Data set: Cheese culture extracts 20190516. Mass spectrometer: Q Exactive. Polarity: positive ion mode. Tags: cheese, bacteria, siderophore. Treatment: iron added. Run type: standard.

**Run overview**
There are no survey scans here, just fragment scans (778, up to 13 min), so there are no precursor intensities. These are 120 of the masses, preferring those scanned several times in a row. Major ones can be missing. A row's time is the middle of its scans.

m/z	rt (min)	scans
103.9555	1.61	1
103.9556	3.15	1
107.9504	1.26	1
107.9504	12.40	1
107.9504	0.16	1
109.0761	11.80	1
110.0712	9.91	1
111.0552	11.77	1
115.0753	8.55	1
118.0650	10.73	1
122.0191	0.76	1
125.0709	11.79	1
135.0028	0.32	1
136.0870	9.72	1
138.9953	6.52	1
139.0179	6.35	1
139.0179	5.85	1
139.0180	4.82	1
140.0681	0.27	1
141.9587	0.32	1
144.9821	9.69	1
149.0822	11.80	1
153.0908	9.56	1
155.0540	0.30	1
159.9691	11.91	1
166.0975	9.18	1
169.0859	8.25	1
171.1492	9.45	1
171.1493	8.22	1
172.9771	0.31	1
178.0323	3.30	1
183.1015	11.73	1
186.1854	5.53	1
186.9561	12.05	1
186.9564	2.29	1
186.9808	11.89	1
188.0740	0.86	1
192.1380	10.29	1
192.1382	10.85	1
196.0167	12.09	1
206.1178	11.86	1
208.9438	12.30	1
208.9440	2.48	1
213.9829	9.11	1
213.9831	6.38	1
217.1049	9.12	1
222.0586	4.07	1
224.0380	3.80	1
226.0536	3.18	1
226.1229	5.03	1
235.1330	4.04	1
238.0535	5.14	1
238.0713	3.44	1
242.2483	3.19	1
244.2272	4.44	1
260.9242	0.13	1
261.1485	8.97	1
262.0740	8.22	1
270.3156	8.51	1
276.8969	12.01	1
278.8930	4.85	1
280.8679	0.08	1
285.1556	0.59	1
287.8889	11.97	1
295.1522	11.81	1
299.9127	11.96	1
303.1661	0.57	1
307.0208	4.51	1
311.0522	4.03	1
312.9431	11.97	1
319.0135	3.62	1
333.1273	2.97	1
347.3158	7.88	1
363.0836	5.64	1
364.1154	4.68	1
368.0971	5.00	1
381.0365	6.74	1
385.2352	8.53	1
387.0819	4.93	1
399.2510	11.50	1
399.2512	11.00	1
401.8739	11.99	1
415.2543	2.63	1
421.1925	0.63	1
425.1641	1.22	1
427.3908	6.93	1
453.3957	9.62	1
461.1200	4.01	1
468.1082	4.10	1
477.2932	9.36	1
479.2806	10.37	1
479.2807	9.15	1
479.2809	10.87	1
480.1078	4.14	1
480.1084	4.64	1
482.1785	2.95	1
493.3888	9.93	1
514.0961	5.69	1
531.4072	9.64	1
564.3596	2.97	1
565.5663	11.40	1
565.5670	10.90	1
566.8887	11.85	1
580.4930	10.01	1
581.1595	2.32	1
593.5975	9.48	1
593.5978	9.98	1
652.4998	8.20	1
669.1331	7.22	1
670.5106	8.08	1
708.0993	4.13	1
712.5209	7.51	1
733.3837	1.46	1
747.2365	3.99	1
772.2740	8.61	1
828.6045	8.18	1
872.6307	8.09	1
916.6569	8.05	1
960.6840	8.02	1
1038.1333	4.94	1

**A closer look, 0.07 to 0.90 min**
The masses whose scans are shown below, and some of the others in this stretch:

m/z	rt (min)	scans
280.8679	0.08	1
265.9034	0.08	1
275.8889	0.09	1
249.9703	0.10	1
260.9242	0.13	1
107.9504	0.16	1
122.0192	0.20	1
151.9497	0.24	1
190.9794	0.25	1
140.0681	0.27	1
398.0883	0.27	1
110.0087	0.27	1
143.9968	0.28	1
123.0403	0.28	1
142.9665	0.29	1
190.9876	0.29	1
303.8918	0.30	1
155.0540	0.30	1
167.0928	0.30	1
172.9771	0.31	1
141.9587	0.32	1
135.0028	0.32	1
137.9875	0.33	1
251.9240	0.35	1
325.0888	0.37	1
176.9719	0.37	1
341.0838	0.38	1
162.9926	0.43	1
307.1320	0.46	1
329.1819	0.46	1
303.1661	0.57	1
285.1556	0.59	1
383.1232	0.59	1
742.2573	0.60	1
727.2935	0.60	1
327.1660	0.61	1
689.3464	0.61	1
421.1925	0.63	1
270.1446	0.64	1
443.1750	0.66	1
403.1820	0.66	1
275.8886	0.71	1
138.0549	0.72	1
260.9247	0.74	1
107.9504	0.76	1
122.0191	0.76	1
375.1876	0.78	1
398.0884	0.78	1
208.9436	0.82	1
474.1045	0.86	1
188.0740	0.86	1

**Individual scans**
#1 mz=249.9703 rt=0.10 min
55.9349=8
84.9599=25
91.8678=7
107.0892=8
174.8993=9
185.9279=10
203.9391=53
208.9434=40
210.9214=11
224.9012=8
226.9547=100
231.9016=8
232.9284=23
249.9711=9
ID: Likely inorganic or metal-containing ion.

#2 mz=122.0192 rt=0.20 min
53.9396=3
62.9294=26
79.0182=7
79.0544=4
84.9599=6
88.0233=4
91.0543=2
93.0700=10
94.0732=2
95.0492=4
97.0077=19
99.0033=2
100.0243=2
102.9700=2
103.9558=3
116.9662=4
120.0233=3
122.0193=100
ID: No confident formula. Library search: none.

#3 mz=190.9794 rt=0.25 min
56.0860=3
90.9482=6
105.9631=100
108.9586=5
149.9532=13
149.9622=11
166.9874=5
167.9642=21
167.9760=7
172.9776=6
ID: Likely inorganic or metal-containing ion.

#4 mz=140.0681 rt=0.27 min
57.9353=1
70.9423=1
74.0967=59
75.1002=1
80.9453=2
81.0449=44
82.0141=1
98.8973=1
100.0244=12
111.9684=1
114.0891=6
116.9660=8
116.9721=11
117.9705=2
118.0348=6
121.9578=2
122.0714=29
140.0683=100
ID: No confident formula. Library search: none.

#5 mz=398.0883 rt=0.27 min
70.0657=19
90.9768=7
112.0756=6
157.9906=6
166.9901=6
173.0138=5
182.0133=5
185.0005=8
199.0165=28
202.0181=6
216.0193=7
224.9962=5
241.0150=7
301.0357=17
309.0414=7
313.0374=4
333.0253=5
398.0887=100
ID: No confident formula. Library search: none.

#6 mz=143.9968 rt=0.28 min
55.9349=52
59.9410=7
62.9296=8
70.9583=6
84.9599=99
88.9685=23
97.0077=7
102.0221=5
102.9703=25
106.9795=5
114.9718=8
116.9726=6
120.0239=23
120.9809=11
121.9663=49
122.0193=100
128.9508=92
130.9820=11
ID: Likely inorganic or metal-containing ion.

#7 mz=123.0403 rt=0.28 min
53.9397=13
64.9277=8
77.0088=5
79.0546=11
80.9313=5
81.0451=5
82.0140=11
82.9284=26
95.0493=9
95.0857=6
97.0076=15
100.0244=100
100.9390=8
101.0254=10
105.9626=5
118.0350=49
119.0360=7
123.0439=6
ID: Likely magnesium adduct ion: MgC4H7N2O+. This scan alone may not settle the call.

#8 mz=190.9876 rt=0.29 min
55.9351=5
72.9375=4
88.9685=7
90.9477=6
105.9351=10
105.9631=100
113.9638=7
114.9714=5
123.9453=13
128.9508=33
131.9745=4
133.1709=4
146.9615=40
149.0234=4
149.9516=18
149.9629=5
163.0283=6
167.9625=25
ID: Likely inorganic or metal-containing ion.

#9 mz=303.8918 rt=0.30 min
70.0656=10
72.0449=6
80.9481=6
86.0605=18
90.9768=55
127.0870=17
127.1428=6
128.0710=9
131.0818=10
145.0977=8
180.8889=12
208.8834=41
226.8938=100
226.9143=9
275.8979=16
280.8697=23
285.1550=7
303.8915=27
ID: Neutral losses: CO to 275.8979. No confident formula. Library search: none.

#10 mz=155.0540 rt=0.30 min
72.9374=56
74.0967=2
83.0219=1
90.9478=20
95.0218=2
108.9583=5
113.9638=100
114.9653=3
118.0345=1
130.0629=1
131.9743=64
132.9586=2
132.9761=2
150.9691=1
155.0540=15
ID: Likely inorganic or metal-containing ion.

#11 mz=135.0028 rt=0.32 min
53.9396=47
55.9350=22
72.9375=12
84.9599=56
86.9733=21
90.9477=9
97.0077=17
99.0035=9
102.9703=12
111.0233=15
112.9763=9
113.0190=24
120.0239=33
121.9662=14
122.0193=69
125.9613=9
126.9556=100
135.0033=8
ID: Likely inorganic or metal-containing ion.

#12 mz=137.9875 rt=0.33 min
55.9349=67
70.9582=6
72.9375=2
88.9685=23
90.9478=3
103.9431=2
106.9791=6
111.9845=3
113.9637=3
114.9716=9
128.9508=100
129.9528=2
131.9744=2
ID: Likely inorganic or metal-containing ion.

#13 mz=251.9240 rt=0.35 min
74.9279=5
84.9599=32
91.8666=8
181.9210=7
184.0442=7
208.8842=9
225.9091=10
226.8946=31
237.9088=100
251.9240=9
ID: Likely inorganic or metal-containing ion.

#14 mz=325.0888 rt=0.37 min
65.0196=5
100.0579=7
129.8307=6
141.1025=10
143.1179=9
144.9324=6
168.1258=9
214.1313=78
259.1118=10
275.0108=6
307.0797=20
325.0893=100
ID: Candidate ion formulas, none certain: C11H21N2O5S2+ 0.32. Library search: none.

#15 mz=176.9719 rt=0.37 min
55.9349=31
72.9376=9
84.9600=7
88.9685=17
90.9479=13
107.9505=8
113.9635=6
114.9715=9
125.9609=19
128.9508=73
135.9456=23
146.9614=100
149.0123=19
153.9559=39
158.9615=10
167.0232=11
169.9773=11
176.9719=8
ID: Likely inorganic or metal-containing ion.

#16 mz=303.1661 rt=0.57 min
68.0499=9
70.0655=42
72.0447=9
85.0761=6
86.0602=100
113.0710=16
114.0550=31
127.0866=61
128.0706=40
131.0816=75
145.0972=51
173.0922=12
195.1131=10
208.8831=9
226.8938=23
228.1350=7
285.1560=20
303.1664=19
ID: C12H23N4O5+; most likely C12H22N4O5 as [M+H]+. No structure assigned. Class: Carboxylic acids and derivatives.
Assigned peaks: 303.1664: precursor; 285.1560: C12H21N4O4+ (H2O lost); 228.1350: C10H18N3O3+ (C2H5NO2 lost); 195.1131: C10H15N2O2+; 173.0922: C7H13N2O3+; 145.0972: C6H13N2O2+; 131.0816: C5H11N2O2+; 128.0706: C6H10NO2+; 127.0866: C6H11N2O+; 114.0550: C5H8NO2+; 113.0710: C5H9N2O+; 86.0602: C4H8NO+; 85.0761: C4H9N2+; 72.0447: C3H6NO+; 70.0655: C4H8N+; 68.0499: C4H6N+
Possible structures for C12H22N4O5 [M+H]+ (probability): CC(=O)N(O)CCCC(N)C(=O)NC1CCCN(O)C1=O (in silico): 0.23; not listed: 0.77

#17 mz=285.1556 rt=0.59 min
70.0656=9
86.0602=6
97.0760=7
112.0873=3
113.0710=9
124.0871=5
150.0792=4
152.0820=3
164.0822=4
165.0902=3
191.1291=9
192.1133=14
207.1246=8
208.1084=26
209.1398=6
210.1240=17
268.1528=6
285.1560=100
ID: Tentative composition C12H21N4O4+.
Assigned peaks: 285.1560: precursor; 268.1528: C12H20N4O3+•; 210.1240: C10H16N3O2+ (C2H5NO2 lost); 209.1398: C10H17N4O+ (C2H4O3 lost); 208.1084: C10H14N3O2+ (C2H7NO2 lost); 207.1246: C10H15N4O+ (C2H6O3 lost); 192.1133: C10H14N3O+ (C2H7NO3 lost); 165.0902: C8H11N3O+•; 164.0822: C8H10N3O+; 152.0820: C7H10N3O+; 150.0792: C8H10N2O+•; 124.0871: C6H10N3+; 113.0710: C5H9N2O+; 112.0873: C5H10N3+; 97.0760: C5H9N2+; 86.0602: C4H8NO+; 70.0656: C4H8N+

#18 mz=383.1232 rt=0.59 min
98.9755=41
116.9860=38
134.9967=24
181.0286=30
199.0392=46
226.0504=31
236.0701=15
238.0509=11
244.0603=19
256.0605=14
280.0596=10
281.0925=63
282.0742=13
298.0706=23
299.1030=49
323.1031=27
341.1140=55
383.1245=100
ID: Neutral losses: C2H2O to 341.1140, C2H4O2 to 323.1031. No confident formula. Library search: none.

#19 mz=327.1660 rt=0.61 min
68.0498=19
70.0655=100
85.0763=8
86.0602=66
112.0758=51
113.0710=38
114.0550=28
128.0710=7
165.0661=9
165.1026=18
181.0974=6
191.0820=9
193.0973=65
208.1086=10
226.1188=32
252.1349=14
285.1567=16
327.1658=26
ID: The ion is C14H23N4O5+. Class: Carboxylic acids and derivatives.
Assigned peaks: 327.1658: precursor; 285.1567: C12H21N4O4+ (C2H2O lost); 252.1349: C12H18N3O3+ (C2H5NO2 lost); 226.1188: C10H16N3O3+; 208.1086: C10H14N3O2+; 193.0973: C10H13N2O2+; 191.0820: C10H11N2O2+; 181.0974: C9H13N2O2+; 165.1026: C9H13N2O+; 165.0661: C8H9N2O2+; 128.0710: C6H10NO2+; 114.0550: C5H8NO2+; 113.0710: C5H9N2O+; 112.0758: C6H10NO+; 86.0602: C4H8NO+; 85.0763: C4H9N2+; 70.0655: C4H8N+; 68.0498: C4H6N+
Possible structures for C14H24N4O6 [M+H-H2O]+ (probability): Rhodotorulic acid, CC(=O)N(O)CCCC1N=C(O)C(CCCN(O)C(C)=O)N=C1O: 0.28; not listed: 0.72

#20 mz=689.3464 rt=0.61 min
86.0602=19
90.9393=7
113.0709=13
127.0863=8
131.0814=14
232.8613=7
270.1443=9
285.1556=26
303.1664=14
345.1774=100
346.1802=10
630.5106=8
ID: The ion is C28H49N8O12+. Class: Carboxylic acids and derivatives.
Assigned peaks: 270.1443: C12H20N3O4+; 131.0814: C5H11N2O2+; 127.0863: C6H11N2O+; 113.0709: C5H9N2O+; 86.0602: C4H8NO+

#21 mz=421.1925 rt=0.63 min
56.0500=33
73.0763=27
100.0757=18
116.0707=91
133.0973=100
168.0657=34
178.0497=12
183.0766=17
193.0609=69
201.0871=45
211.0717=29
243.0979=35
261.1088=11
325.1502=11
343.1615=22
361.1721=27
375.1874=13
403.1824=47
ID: Schizokinen, C16H28N4O9, [M+H]+, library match (level 2). SMILES CC(=O)N(O)CCCNC(=O)CC(O)(CC(=O)NCCCN(O)C(C)=O)C(=O)O.
Assigned peaks: 403.1824: C16H27N4O8+ (H2O lost); 361.1721: C14H25N4O7+ (C2H4O2 lost); 343.1615: C14H23N4O6+ (C2H6O3 lost); 261.1088: C10H17N2O6+; 243.0979: C10H15N2O5+; 211.0717: C9H11N2O4+; 201.0871: C8H13N2O4+; 193.0609: C9H9N2O3+; 183.0766: C8H11N2O3+; 178.0497: C9H8NO3+; 168.0657: C8H10NO3+; 133.0973: C5H13N2O2+; 116.0707: C5H10NO2+; 100.0757: C5H10NO+

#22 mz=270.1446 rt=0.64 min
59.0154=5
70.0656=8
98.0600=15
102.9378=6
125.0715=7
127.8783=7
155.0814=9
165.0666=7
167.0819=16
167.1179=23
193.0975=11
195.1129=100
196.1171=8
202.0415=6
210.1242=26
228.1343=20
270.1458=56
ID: Neutral losses: C2H2O to 228.1343, C2H4O2 to 210.1242, C2H5NO2 to 195.1129. Candidate ion formulas, none certain: C12H20N3O4+ 0.64. Top candidate: [M+H]+ of C12H19N3O4. Under C12H20N3O4+: peaks explained: 228.1343 C10H18N3O3+, 210.1242 C10H16N3O2+, 195.1129 C10H15N2O2+, 193.0975 C10H13N2O2+, 167.1179 C9H15N2O+, 167.0819 C8H11N2O2+, 165.0666 C8H9N2O2+, 155.0814 C7H11N2O2+, 125.0715 C6H9N2O+, 98.0600 C5H8NO+, 70.0656 C4H8N+. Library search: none.

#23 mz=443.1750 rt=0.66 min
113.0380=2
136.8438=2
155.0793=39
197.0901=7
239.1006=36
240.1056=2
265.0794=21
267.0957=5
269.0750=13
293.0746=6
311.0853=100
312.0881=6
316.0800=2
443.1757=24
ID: Appears at about the same time as scan 21, and the two masses fit one molecule, C16H28N4O9, as [M+H]+ there and [M+Na]+ here. Likely Schizokinen, CC(=O)N(O)CCCNC(=O)CC(O)(CC(=O)NCCCN(O)C(C)=O)C(=O)O (C16H28N4O9, [M+Na]+). Class: Fatty Acyls.
Assigned peaks: 443.1757: precursor; 269.0750: C9H14N2NaO6+; 267.0957: C10H16N2NaO5+; 239.1006: C9H16N2NaO4+; 197.0901: C7H14N2NaO3+; 155.0793: C5H12N2NaO2+
Possible structures for C16H28N4O9 [M+Na]+ (probability): Schizokinen, CC(=O)N(O)CCCNC(=O)CC(O)(CC(=O)NCCCN(O)C(C)=O)C(=O)O: 0.72; CC(CCN(O)C=O)NC(=O)CC(O)(CC(=O)NC(C)CCN(O)C=O)C(=O)O: 0.06; not listed: 0.22

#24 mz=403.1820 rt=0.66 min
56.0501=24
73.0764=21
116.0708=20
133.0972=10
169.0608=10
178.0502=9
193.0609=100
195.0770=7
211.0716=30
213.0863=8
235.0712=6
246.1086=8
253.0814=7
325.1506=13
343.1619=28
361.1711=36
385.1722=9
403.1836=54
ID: Comes out with scan 21, and together they fit one molecule, C16H28N4O9, as [M+H]+ there and [M+H-H2O]+ here. The ion is then C16H27N4O8+.
Assigned peaks: 403.1836: precursor; 385.1722: C16H25N4O7+ (H2O lost); 361.1711: C14H25N4O7+ (C2H2O lost); 343.1619: C14H23N4O6+ (C2H4O2 lost); 325.1506: C14H21N4O5+ (C2H6O3 lost); 253.0814: C11H13N2O5+; 246.1086: C9H16N3O5+; 213.0863: C9H13N2O4+; 211.0716: C9H11N2O4+; 195.0770: C9H11N2O3+; 193.0609: C9H9N2O3+; 178.0502: C9H8NO3+; 169.0608: C7H9N2O3+; 133.0972: C5H13N2O2+; 116.0708: C5H10NO2+; 73.0764: C3H9N2+; 56.0501: C3H6N+

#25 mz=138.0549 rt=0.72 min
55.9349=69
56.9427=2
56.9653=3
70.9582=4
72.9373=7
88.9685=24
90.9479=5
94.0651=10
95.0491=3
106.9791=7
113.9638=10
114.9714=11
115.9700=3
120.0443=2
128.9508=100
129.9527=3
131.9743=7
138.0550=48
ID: Tentative composition C7H8NO2+. Some main peaks are unassigned, so the spectrum may be mixed.

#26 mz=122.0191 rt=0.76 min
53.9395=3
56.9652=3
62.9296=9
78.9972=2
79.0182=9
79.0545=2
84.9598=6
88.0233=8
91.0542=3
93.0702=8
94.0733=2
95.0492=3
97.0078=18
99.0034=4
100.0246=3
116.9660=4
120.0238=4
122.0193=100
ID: No confident formula. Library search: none.

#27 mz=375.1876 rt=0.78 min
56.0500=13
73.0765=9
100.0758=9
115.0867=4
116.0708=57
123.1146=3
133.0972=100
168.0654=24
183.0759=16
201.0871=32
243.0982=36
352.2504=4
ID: C15H27N4O7+; most likely C15H26N4O7 as [M+H]+. No structure assigned.
Assigned peaks: 243.0982: C10H15N2O5+; 201.0871: C8H13N2O4+; 183.0759: C8H11N2O3+; 168.0654: C8H10NO3+; 133.0972: C5H13N2O2+; 116.0708: C5H10NO2+; 115.0867: C5H11N2O+; 100.0758: C5H10NO+; 73.0765: C3H9N2+; 56.0500: C3H6N+
Possible structures for C15H26N4O7 [M+H]+ (probability): CC(=O)N(O)CCCNC(=O)CC(=O)CC(=O)NCCCN(O)C(C)=O (in silico): 0.22; not listed: 0.78

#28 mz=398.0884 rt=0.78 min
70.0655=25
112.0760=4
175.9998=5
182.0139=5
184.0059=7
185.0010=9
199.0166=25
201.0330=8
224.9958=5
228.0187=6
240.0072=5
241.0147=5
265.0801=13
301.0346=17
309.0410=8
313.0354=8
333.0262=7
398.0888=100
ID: No confident formula. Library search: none.

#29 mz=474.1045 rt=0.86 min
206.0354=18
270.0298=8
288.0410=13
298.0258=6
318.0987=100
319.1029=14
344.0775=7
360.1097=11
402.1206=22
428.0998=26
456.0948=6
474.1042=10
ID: Likely metal adduct ion.

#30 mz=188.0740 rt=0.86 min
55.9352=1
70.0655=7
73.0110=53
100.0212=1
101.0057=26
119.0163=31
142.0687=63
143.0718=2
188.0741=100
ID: [M+H]+ of C8H13NO2S; a weak lead is 4-methyl-2-propan-2-yl-5H-1,3-thiazole-4-carboxylic acid, CC(C)C1=NC(C)(C(=O)O)CS1 or something close to it.
Assigned peaks: 188.0741: precursor; 142.0687: C7H12NS+ (CH2O2 lost); 119.0163: C4H7O2S+ (C4H7N lost); 101.0057: C4H5OS+ (C4H9NO lost); 73.0110: C3H5S+; 70.0655: C4H8N+
Possible structures for C8H13NO2S [M+H]+ (probability): 4-methyl-2-propan-2-yl-5H-1,3-thiazole-4-carboxylic acid, CC(C)C1=NC(C)(C(=O)O)CS1: 0.30; CCCC1=NC(C)(C(=O)O)CS1 (in silico): 0.03; not listed: 0.67

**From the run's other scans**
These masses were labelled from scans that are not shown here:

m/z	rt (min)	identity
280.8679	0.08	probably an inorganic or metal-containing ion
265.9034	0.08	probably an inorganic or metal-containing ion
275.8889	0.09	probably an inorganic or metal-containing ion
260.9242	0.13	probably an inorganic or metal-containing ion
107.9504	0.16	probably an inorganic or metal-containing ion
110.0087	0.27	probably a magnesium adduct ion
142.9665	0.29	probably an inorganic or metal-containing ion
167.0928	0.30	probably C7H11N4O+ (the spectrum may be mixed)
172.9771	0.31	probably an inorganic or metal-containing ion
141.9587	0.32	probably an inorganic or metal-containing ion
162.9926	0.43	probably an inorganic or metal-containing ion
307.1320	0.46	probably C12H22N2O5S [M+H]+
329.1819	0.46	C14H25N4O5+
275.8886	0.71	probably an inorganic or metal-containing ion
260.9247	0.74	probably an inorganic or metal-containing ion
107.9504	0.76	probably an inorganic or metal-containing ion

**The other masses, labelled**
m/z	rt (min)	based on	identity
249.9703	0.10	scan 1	probably an inorganic or metal-containing ion
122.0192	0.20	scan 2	unknown
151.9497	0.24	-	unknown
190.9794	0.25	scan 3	probably an inorganic or metal-containing ion
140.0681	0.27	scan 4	unknown
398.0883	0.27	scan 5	unknown
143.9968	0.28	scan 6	probably an inorganic or metal-containing ion
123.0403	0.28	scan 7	probably a magnesium adduct ion
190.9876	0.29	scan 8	probably an inorganic or metal-containing ion
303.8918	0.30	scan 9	unknown
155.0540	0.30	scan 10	probably an inorganic or metal-containing ion
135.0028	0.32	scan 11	probably an inorganic or metal-containing ion
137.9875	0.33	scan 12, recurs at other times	probably an inorganic or metal-containing ion (perhaps background, or a peak's tail)
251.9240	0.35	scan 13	probably an inorganic or metal-containing ion
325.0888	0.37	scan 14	unknown
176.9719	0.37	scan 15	probably an inorganic or metal-containing ion
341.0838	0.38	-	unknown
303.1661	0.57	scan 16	probably C12H22N4O5 [M+H]+
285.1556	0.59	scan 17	tentatively C12H21N4O4+
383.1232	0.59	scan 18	unknown
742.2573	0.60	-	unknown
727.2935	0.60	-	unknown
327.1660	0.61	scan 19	C14H23N4O5+
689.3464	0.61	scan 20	C28H49N8O12+
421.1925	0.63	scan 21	putatively Schizokinen, C16H28N4O9 [M+H]+
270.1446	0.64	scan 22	unknown
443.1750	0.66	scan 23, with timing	probably [M+Na]+ of the molecule that gives 421.1925 (putatively Schizokinen)
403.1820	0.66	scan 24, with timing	probably [M+H-H2O]+ of the molecule that gives 421.1925 (putatively Schizokinen)
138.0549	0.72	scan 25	tentatively C7H8NO2+ (the spectrum may be mixed)
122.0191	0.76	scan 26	unknown
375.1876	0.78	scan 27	probably C15H26N4O7 [M+H]+
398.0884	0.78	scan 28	unknown
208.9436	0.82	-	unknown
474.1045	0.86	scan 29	probably a metal adduct ion
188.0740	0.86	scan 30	tentatively 4-methyl-2-propan-2-yl-5H-1,3-thiazole-4-carboxylic acid or an isomer, C8H13NO2S [M+H]+

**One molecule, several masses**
- At 0.63 min, 3 masses probably come from one molecule, putatively Schizokinen (C16H28N4O9): 421.1925 [M+H]+, 443.1750 [M+Na]+ and 403.1820 [M+H-H2O]+.